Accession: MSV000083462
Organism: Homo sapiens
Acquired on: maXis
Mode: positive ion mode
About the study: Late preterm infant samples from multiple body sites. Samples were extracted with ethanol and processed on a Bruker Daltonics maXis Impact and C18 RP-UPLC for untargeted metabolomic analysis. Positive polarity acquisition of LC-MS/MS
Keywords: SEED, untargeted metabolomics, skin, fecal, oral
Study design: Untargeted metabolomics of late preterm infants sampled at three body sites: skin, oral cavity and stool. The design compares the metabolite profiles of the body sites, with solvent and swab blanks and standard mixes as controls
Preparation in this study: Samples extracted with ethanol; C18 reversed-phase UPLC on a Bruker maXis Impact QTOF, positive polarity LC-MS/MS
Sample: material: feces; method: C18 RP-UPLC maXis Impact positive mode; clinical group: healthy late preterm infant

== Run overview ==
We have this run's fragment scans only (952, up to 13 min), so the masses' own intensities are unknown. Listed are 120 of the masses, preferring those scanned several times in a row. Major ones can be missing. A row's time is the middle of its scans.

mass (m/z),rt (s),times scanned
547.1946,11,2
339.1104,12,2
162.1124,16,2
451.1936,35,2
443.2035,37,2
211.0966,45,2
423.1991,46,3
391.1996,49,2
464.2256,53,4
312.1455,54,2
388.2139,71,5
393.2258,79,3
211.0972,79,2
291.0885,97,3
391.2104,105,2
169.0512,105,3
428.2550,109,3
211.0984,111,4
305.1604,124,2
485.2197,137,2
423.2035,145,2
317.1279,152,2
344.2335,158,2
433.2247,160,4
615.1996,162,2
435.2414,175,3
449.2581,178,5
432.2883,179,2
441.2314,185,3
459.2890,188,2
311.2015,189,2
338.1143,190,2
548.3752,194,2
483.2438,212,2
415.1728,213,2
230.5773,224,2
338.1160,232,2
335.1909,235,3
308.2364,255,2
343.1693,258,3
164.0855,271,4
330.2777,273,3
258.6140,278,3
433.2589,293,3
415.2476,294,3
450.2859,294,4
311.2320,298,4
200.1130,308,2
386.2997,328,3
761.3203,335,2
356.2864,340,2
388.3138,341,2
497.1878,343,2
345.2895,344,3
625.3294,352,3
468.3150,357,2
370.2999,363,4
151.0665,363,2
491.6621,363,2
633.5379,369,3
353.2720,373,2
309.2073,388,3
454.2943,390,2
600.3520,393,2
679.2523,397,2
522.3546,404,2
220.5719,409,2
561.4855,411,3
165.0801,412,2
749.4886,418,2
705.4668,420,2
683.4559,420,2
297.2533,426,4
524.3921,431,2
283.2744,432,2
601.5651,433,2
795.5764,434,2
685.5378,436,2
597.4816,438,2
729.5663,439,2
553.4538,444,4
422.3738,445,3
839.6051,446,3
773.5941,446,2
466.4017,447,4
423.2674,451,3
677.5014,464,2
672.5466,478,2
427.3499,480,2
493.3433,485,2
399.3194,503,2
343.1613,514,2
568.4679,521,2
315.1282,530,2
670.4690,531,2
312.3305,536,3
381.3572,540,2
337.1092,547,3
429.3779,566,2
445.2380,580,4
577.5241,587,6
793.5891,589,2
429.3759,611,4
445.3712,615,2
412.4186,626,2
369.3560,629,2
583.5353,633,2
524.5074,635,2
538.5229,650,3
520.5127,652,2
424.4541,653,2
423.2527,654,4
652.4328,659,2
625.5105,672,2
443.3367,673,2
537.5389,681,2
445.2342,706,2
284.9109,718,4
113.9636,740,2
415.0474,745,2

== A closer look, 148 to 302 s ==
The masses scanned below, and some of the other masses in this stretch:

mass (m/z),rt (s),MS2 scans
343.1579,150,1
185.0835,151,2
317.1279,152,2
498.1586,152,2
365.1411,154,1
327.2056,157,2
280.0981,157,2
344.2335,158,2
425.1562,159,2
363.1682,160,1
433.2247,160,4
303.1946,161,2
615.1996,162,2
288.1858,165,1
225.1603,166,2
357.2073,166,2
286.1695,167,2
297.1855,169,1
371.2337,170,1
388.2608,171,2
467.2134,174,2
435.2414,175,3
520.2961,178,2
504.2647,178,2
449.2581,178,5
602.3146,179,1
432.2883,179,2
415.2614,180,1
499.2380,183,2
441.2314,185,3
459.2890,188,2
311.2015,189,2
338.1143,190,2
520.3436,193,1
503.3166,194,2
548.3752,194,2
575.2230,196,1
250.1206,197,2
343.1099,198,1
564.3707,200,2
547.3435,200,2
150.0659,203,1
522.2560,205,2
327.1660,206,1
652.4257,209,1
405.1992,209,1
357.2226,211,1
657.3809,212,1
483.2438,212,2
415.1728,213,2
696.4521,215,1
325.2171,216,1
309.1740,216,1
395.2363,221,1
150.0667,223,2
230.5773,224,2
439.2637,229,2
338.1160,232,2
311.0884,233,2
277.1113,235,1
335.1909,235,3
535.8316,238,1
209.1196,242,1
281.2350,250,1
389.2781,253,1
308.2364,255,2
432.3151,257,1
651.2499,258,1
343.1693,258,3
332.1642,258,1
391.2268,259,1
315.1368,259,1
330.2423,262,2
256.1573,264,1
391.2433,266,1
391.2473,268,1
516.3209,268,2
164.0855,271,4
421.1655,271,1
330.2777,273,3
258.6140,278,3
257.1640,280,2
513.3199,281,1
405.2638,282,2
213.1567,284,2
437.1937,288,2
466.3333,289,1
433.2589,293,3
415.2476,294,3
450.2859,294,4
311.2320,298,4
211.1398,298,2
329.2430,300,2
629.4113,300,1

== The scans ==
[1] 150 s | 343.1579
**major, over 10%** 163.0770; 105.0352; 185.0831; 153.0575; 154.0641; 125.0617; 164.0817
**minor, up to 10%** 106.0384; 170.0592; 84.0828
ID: [M+H]+ of C20H22O5; probably Di(propylene glycol) dibenzoate, CC(COCC(C)OC(=O)c1ccccc1)OC(=O)c1ccccc1 or a near isomer. Confidence 0.74.
Peak assignments: 105.0352 C7H5O+; 125.0617 C7H9O2+; 163.0770 C10H11O2+; 185.0831 C9H13O4+
Chance of each structure for C20H22O5 [M+H]+: Di(propylene glycol) dibenzoate, CC(COCC(C)OC(=O)c1ccccc1)OC(=O)c1ccccc1 41%; 2-(2-benzoyloxypropoxy)propyl benzoate, CC(COC(=O)c1ccccc1)OCC(C)OC(=O)c1ccccc1 19%; 3-(3-benzoyloxypropoxy)propyl benzoate, O=C(OCCCOCCCOC(=O)c1ccccc1)c1ccccc1 9%; 2-(1-benzoyloxypropan-2-yloxy)propyl benzoate, CC(COC(=O)c1ccccc1)OC(C)COC(=O)c1ccccc1 7%; not listed 24%

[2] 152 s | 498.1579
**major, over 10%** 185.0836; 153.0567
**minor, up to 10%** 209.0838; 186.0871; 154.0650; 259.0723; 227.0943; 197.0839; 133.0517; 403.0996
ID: Ion formula probably C19H29N3NaO9S+. This ion alone may not settle the call. Confidence 0.61.
Peak assignments: 133.0517 C5H9O4+; 153.0567 C8H9O3+; 185.0836 C9H13O4+

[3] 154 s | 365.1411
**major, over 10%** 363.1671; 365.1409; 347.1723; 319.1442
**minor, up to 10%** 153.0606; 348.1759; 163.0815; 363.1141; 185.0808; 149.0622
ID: Ion formula probably C20H22NaO5+. This ion alone may not settle the call. Much of the strong signal is not assigned to this ion.

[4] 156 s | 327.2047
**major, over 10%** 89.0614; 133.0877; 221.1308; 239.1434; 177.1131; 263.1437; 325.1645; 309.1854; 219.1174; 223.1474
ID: Ion formula probably C15H27N4O4+. A better scan would help confirm this. Confidence 0.59.
Peak assignments: 221.1308 C12H17N2O2+; 223.1474 C12H19N2O2+

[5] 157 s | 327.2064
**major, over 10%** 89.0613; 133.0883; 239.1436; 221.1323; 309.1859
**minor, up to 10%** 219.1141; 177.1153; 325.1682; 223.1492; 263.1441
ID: Likely formula C15H26N4O4 ([M+H]+, ion C15H27N4O4+). A better scan would help confirm this. Confidence 0.71.
Peak assignments: 177.1153 C9H13N4+; 219.1141 C12H15N2O2+
Chance of each structure for C15H26N4O4 [M+H]+: CC=C(N)C(=O)N1CCCC1C(=O)NC(CCCCN)C(=O)O (in silico) 10%; not listed 90%

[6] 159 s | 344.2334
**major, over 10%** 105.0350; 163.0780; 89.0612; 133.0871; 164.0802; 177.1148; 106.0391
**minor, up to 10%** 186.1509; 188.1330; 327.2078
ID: Appears at about the same time as scan 5, and the two masses fit one molecule, C15H26N4O4, as [M+H]+ there and [M+NH4]+ here. Without that clue: Likely heptaethylene glycol, OCCOCCOCCOCCOCCOCCOCCO (C14H30O8, [M+NH4]+). Confidence 0.88. Class: Organooxygen compounds.
Peak assignments: 89.0612 C4H9O2+ (piece *CCOCCO); 105.0350 C7H5O+; 133.0871 C6H13O3+ (piece *CCOCCOCCO); 163.0780 C10H11O2+; 177.1148 C8H17O4+ (piece *CCOCCOCCOCCO); 186.1509 C10H20NO2+
Chance of each structure for C14H30O8 [M+NH4]+: heptaethylene glycol, OCCOCCOCCOCCOCCOCCOCCO 88%; not listed 12%

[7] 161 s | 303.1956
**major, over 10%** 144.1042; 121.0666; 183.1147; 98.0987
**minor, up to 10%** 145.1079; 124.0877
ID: Likely formula C14H26N2O5 ([M+H]+, ion C14H27N2O5+). A better scan would help confirm this. Confidence 0.81.
Peak assignments: 98.0987 C6H12N+; 121.0666 C8H9O+; 144.1042 C7H14NO2+; 183.1147 C9H15N2O2+

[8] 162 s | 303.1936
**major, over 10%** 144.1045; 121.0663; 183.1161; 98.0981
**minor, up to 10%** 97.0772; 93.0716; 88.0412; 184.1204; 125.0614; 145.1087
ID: Likely formula C14H26N2O5 ([M+H]+, ion C14H27N2O5+). Confidence 0.89. Class: Carboxylic acids and derivatives. A better scan would help confirm this.
Peak assignments: 88.0412 C3H6NO2+; 93.0716 C7H9+; 97.0772 C5H9N2+; 98.0981 C6H12N+; 121.0663 C8H9O+; 125.0614 C7H9O2+; 144.1045 C7H14NO2+

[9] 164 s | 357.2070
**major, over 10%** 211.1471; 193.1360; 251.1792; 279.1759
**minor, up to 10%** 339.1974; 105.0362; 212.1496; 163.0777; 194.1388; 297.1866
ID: Ion formula probably C22H29O4+. Confidence 0.52.
Peak assignments: 163.0777 C10H11O2+; 211.1471 C16H19+; 251.1792 C19H23+; 279.1759 C20H23O+ (loss of C2H6O3); 297.1866 C20H25O2+ (loss of C2H4O2); 339.1974 C22H27O3+ (loss of H2O)

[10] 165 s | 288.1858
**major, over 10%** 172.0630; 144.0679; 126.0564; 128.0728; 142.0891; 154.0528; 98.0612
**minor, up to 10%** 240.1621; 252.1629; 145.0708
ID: Likely formula C14H25NO5 ([M+H]+, ion C14H26NO5+). Confidence 0.83. Class: Carboxylic acids and derivatives.
Peak assignments: 98.0612 C5H8NO+; 126.0564 C6H8NO2+; 128.0728 C6H10NO2+; 144.0679 C6H10NO3+; 172.0630 C7H10NO4+; 240.1621 C13H22NO3+ (loss of CH4O2); 252.1629 C14H22NO3+ (loss of 2 H2O)

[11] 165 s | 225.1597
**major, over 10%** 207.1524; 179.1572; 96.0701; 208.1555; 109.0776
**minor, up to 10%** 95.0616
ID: Likely formula C12H20N2O2 ([M+H]+, ion C12H21N2O2+). A better scan would help confirm this. Confidence 0.78.
Peak assignments: 95.0616 C5H7N2+; 109.0776 C6H9N2+; 179.1572 C11H19N2+ (loss of CH2O2); 207.1524 C12H19N2O+ (loss of H2O)
Chance of each structure for C12H20N2O2 [M+H]+: 8-(1-methylimidazol-2-yl)octanoic acid, Cn1ccnc1CCCCCCCC(=O)O 11%; not listed 89%

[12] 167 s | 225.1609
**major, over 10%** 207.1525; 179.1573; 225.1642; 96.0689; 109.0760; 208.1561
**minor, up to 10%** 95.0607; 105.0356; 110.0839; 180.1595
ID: Likely formula C12H20N2O2 ([M+H]+, ion C12H21N2O2+). A better scan would help confirm this. Confidence 0.87.
Peak assignments: 95.0607 C5H7N2+; 105.0356 C7H5O+; 109.0760 C6H9N2+; 179.1573 C11H19N2+ (loss of CH2O2); 207.1525 C12H19N2O+ (loss of H2O)
Chance of each structure for C12H20N2O2 [M+H]+: 8-(1-methylimidazol-2-yl)octanoic acid, Cn1ccnc1CCCCCCCC(=O)O 13%; not listed 87%

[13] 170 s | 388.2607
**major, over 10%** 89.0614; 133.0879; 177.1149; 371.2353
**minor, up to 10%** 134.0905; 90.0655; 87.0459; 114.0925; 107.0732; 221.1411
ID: Ion formula probably C17H34N5O5+. The call may need more than this one scan. Confidence 0.61.
Peak assignments: 87.0459 C4H7O2+; 114.0925 C6H12NO+

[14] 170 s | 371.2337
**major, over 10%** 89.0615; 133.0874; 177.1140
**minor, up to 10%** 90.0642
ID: [M+H]+ of C16H34O9: Octaethylene glycol, OCCOCCOCCOCCOCCOCCOCCOCCO. Confidence 0.91.
Peak assignments: 89.0615 C4H9O2+ (piece *CCOCCO); 133.0874 C6H13O3+ (piece *CCOCCOCCO); 177.1140 C8H17O4+ (piece *CCOCCOCCOCCO)
Chance of each structure for C16H34O9 [M+H]+: Octaethylene glycol, OCCOCCOCCOCCOCCOCCOCCOCCO 91%; not listed 9%

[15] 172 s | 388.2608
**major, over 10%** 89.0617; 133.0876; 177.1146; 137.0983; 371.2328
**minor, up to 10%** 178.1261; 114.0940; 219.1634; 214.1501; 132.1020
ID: Appears at about the same time as scan 14, and the two masses fit one molecule, C16H34O9, as [M+H]+ there and [M+NH4]+ here. Going by this scan only: Ion formula probably C17H34N5O5+. The call may need more than this one scan. Confidence 0.59.
Peak assignments: 132.1020 C6H14NO2+; 137.0983 C9H13O+; 371.2328 C17H31N4O5+ (loss of NH3)

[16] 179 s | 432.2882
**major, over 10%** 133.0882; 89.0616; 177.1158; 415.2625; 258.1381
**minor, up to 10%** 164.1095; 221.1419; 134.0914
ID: Ion formula probably C24H38N3O4+. A better scan would help confirm this. Confidence 0.74.
Peak assignments: 164.1095 C10H14NO+; 415.2625 C24H35N2O4+ (loss of NH3)

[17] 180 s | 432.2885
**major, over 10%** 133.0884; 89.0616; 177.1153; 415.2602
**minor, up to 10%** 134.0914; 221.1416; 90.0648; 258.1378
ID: Ion formula probably C24H38N3O4+. A better scan would help confirm this. Confidence 0.73.
Peak assignments: 415.2602 C24H35N2O4+ (loss of NH3)

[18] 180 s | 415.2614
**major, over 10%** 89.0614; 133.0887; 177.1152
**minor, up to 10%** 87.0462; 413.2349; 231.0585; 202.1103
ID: Ion formula probably C24H35N2O4+. This ion alone may not settle the call. Confidence 0.59.
Peak assignments: 87.0462 C4H7O2+; 202.1103 C9H16NO4+

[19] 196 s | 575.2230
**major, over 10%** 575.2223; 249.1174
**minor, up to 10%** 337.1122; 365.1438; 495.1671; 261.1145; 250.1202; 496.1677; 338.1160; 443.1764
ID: Ion formula probably C31H36NaO9+. A better scan would help confirm this. Confidence 0.73.
Peak assignments: 261.1145 C15H17O4+; 337.1122 C20H17O5+; 365.1438 C22H21O5+; 443.1764 C24H27O8+; 575.2223 C31H36NaO9+ precursor

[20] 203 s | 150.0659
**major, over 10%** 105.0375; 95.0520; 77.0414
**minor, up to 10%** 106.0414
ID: Likely formula C7H7N3O ([M+H]+, ion C7H8N3O+). Much of the strong signal is not assigned to this ion.

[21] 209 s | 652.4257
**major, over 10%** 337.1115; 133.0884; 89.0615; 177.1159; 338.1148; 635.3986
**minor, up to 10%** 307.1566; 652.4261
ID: Ion formula probably C32H62NO12+. The call may need more than this one scan.

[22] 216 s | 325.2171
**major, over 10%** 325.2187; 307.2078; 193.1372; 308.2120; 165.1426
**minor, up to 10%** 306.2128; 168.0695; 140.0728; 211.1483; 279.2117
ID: Ion formula probably C22H29O2+. A better scan would help confirm this. Confidence 0.87.
Peak assignments: 211.1483 C16H19+; 279.2117 C21H27+ (loss of CH2O2); 307.2078 C22H27O+ (loss of H2O); 325.2187 C22H29O2+ precursor
Chance of each structure: megestrol, CC(=O)C1(O)CCC2C3C=C(C)C4=CC(=O)CCC4(C)C3CCC21C as [M+H-H2O]+ 10%; CCC12CCC3C4CCC(=O)C=C4C=CC3C1CCC21C=CCO1 as [M+H]+ 3%; CC1c2ccc(C(O)c3ccc(CO)cc3)cc2C(C)(C)C1(C)C as [M+H]+ 3%; not listed 84%

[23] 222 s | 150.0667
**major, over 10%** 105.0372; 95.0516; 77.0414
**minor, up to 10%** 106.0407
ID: Likely formula C7H7N3O ([M+H]+, ion C7H8N3O+). Much of the strong signal is not assigned to this ion.

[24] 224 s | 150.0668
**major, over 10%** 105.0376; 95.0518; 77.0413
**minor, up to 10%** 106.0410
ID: Likely formula C7H7N3O ([M+H]+, ion C7H8N3O+). Much of the strong signal is not assigned to this ion.

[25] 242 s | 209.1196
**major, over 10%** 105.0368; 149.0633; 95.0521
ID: Ion formula probably C12H17O3+. A better scan would help confirm this. Much of the strong signal is not assigned to this ion.

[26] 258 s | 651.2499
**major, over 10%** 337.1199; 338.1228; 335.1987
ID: Ion formula probably C34H36N4NaO8+. Confidence 0.64.

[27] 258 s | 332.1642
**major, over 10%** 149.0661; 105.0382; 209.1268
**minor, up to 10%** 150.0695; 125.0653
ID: Ion formula probably C16H27ClNO4+. A better scan would help confirm this. Much of the strong signal is not assigned to this ion.

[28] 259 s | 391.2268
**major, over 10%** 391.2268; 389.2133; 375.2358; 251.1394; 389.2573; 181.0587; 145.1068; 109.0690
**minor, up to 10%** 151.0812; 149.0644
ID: Ion formula probably C20H33F2O5+. A better scan would help confirm this.

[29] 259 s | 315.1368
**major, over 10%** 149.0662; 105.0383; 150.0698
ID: Ion formula probably C17H19N2O4+. A better scan would help confirm this. Much of the strong signal is not assigned to this ion.

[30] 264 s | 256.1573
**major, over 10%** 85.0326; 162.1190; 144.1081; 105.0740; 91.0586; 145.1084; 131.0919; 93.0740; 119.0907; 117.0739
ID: Ion formula probably C13H22NO4+. A better scan would help confirm this. Much of the strong signal is not assigned to this ion.

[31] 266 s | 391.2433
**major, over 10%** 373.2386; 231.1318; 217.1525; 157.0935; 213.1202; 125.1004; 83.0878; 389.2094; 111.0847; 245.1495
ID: Ion formula probably C21H36NaO5+. This ion alone may not settle the call. Much of the strong signal is not assigned to this ion.

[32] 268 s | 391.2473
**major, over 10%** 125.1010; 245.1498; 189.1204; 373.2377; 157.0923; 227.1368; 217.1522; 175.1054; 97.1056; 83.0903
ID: Ion formula probably C21H36NaO5+. This ion alone may not settle the call. Much of the strong signal is not assigned to this ion.

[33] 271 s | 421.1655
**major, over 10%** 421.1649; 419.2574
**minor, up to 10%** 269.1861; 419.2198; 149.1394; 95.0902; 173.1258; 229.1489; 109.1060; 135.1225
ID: Ion formula probably C23H26NaO6+. This ion alone may not settle the call.

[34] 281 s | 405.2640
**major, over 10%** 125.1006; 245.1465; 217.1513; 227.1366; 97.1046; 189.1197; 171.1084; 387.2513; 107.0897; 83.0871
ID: Ion formula probably C24H37O5+. A better scan would help confirm this. Much of the strong signal is not assigned to this ion.

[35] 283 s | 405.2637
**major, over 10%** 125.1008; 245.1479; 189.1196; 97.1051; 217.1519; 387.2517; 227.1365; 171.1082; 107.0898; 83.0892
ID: Ion formula probably C24H37O5+. A better scan would help confirm this. Much of the strong signal is not assigned to this ion.

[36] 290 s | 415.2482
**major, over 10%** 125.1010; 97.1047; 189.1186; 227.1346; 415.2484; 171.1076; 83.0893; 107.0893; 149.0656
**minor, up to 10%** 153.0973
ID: Ion formula probably C23H36NaO5+. This ion alone may not settle the call. Much of the strong signal is not assigned to this ion.

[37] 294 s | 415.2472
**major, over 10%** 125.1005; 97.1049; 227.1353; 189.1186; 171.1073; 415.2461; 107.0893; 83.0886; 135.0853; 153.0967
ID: Ion formula probably C23H36NaO5+. This ion alone may not settle the call. Much of the strong signal is not assigned to this ion.

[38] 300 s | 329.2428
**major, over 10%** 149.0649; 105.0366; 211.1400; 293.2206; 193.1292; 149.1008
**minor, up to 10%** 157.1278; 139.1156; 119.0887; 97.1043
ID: Ion formula probably C17H33N2O4+. The call may need more than this one scan. Much of the strong signal is not assigned to this ion.

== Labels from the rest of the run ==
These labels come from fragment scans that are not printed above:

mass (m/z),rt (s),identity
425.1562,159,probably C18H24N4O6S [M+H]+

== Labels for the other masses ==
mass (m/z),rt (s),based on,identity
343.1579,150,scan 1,"likely Di(propylene glycol) dibenzoate or an isomer, C20H22O5 [M+H]+, usually a lab contaminant"
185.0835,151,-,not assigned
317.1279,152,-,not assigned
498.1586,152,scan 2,tentatively C19H29N3NaO9S+
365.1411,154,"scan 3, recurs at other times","tentatively C20H22NaO5+ (the spectrum may be mixed) (perhaps background, or a peak's tail)"
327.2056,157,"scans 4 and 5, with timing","probably C15H26N4O4 [M+H]+, though it may just be [M+H]+ of the molecule that gives 344.2335 (likely heptaethylene glycol), usually a lab contaminant"
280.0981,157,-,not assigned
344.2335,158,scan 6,"likely heptaethylene glycol, C14H30O8 [M+NH4]+, usually a lab contaminant"
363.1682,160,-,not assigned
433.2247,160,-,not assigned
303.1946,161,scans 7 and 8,probably C14H26N2O5 [M+H]+
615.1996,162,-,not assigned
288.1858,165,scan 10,probably C14H25NO5 [M+H]+
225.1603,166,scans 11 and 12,probably C12H20N2O2 [M+H]+
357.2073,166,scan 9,tentatively C22H29O4+
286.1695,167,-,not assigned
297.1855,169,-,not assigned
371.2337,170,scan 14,"Octaethylene glycol, C16H34O9 [M+H]+, usually a lab contaminant"
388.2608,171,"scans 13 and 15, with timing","tentatively C17H34N5O5+, though it may just be [M+NH4]+ of the molecule that gives 371.2337 (Octaethylene glycol), usually a lab contaminant"
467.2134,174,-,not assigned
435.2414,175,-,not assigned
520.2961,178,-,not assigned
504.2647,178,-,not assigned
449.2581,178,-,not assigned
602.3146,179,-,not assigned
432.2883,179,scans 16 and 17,tentatively C24H38N3O4+
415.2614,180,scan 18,tentatively C24H35N2O4+
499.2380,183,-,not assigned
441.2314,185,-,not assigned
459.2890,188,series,"likely an ethoxylated polymer, one of a series with steps of C2H4O"
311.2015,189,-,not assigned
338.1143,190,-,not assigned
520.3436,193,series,"likely an ethoxylated polymer, one of a series with steps of C2H4O"
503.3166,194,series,"likely an ethoxylated polymer, one of a series with steps of C2H4O"
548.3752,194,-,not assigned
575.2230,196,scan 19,tentatively C31H36NaO9+
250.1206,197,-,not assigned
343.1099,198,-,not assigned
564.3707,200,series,"likely an ethoxylated polymer, one of a series with steps of C2H4O"
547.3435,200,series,"likely an ethoxylated polymer, one of a series with steps of C2H4O"
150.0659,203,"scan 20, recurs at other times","probably C7H7N3O [M+H]+ (the spectrum may be mixed) (perhaps background, or a peak's tail)"
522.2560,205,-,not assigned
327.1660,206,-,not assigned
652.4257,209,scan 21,"tentatively C32H62NO12+, in a PEG-type series, so probably a contaminant"
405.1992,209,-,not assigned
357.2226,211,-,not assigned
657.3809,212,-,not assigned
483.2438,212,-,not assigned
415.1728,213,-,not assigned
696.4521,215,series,"likely an ethoxylated polymer, one of a series with steps of C2H4O"
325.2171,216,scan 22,tentatively C22H29O2+
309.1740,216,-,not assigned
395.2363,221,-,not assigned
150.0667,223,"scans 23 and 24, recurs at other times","probably C7H7N3O [M+H]+ (the spectrum may be mixed) (perhaps background, or a peak's tail)"
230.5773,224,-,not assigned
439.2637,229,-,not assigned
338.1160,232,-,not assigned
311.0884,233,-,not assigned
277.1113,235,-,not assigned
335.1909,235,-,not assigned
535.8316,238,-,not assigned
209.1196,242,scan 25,tentatively C12H17O3+ (the spectrum may be mixed)
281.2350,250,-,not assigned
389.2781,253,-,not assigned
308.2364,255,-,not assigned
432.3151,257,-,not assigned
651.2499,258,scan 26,tentatively C34H36N4NaO8+
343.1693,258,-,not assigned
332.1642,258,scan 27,tentatively C16H27ClNO4+ (the spectrum may be mixed)
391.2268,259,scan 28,tentatively C20H33F2O5+
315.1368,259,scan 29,tentatively C17H19N2O4+ (the spectrum may be mixed)
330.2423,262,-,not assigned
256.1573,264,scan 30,tentatively C13H22NO4+ (the spectrum may be mixed)
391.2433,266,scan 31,tentatively C21H36NaO5+ (the spectrum may be mixed)
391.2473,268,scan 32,tentatively C21H36NaO5+ (the spectrum may be mixed)
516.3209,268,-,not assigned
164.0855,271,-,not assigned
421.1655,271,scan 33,tentatively C23H26NaO6+
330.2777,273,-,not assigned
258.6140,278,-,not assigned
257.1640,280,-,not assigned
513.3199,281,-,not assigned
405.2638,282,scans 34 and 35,tentatively C24H37O5+ (the spectrum may be mixed)
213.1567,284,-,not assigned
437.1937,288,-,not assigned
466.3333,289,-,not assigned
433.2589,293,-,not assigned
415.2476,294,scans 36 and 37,tentatively C23H36NaO5+ (the spectrum may be mixed)
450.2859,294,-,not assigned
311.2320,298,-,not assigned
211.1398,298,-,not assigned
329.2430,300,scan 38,tentatively C17H33N2O4+ (the spectrum may be mixed)
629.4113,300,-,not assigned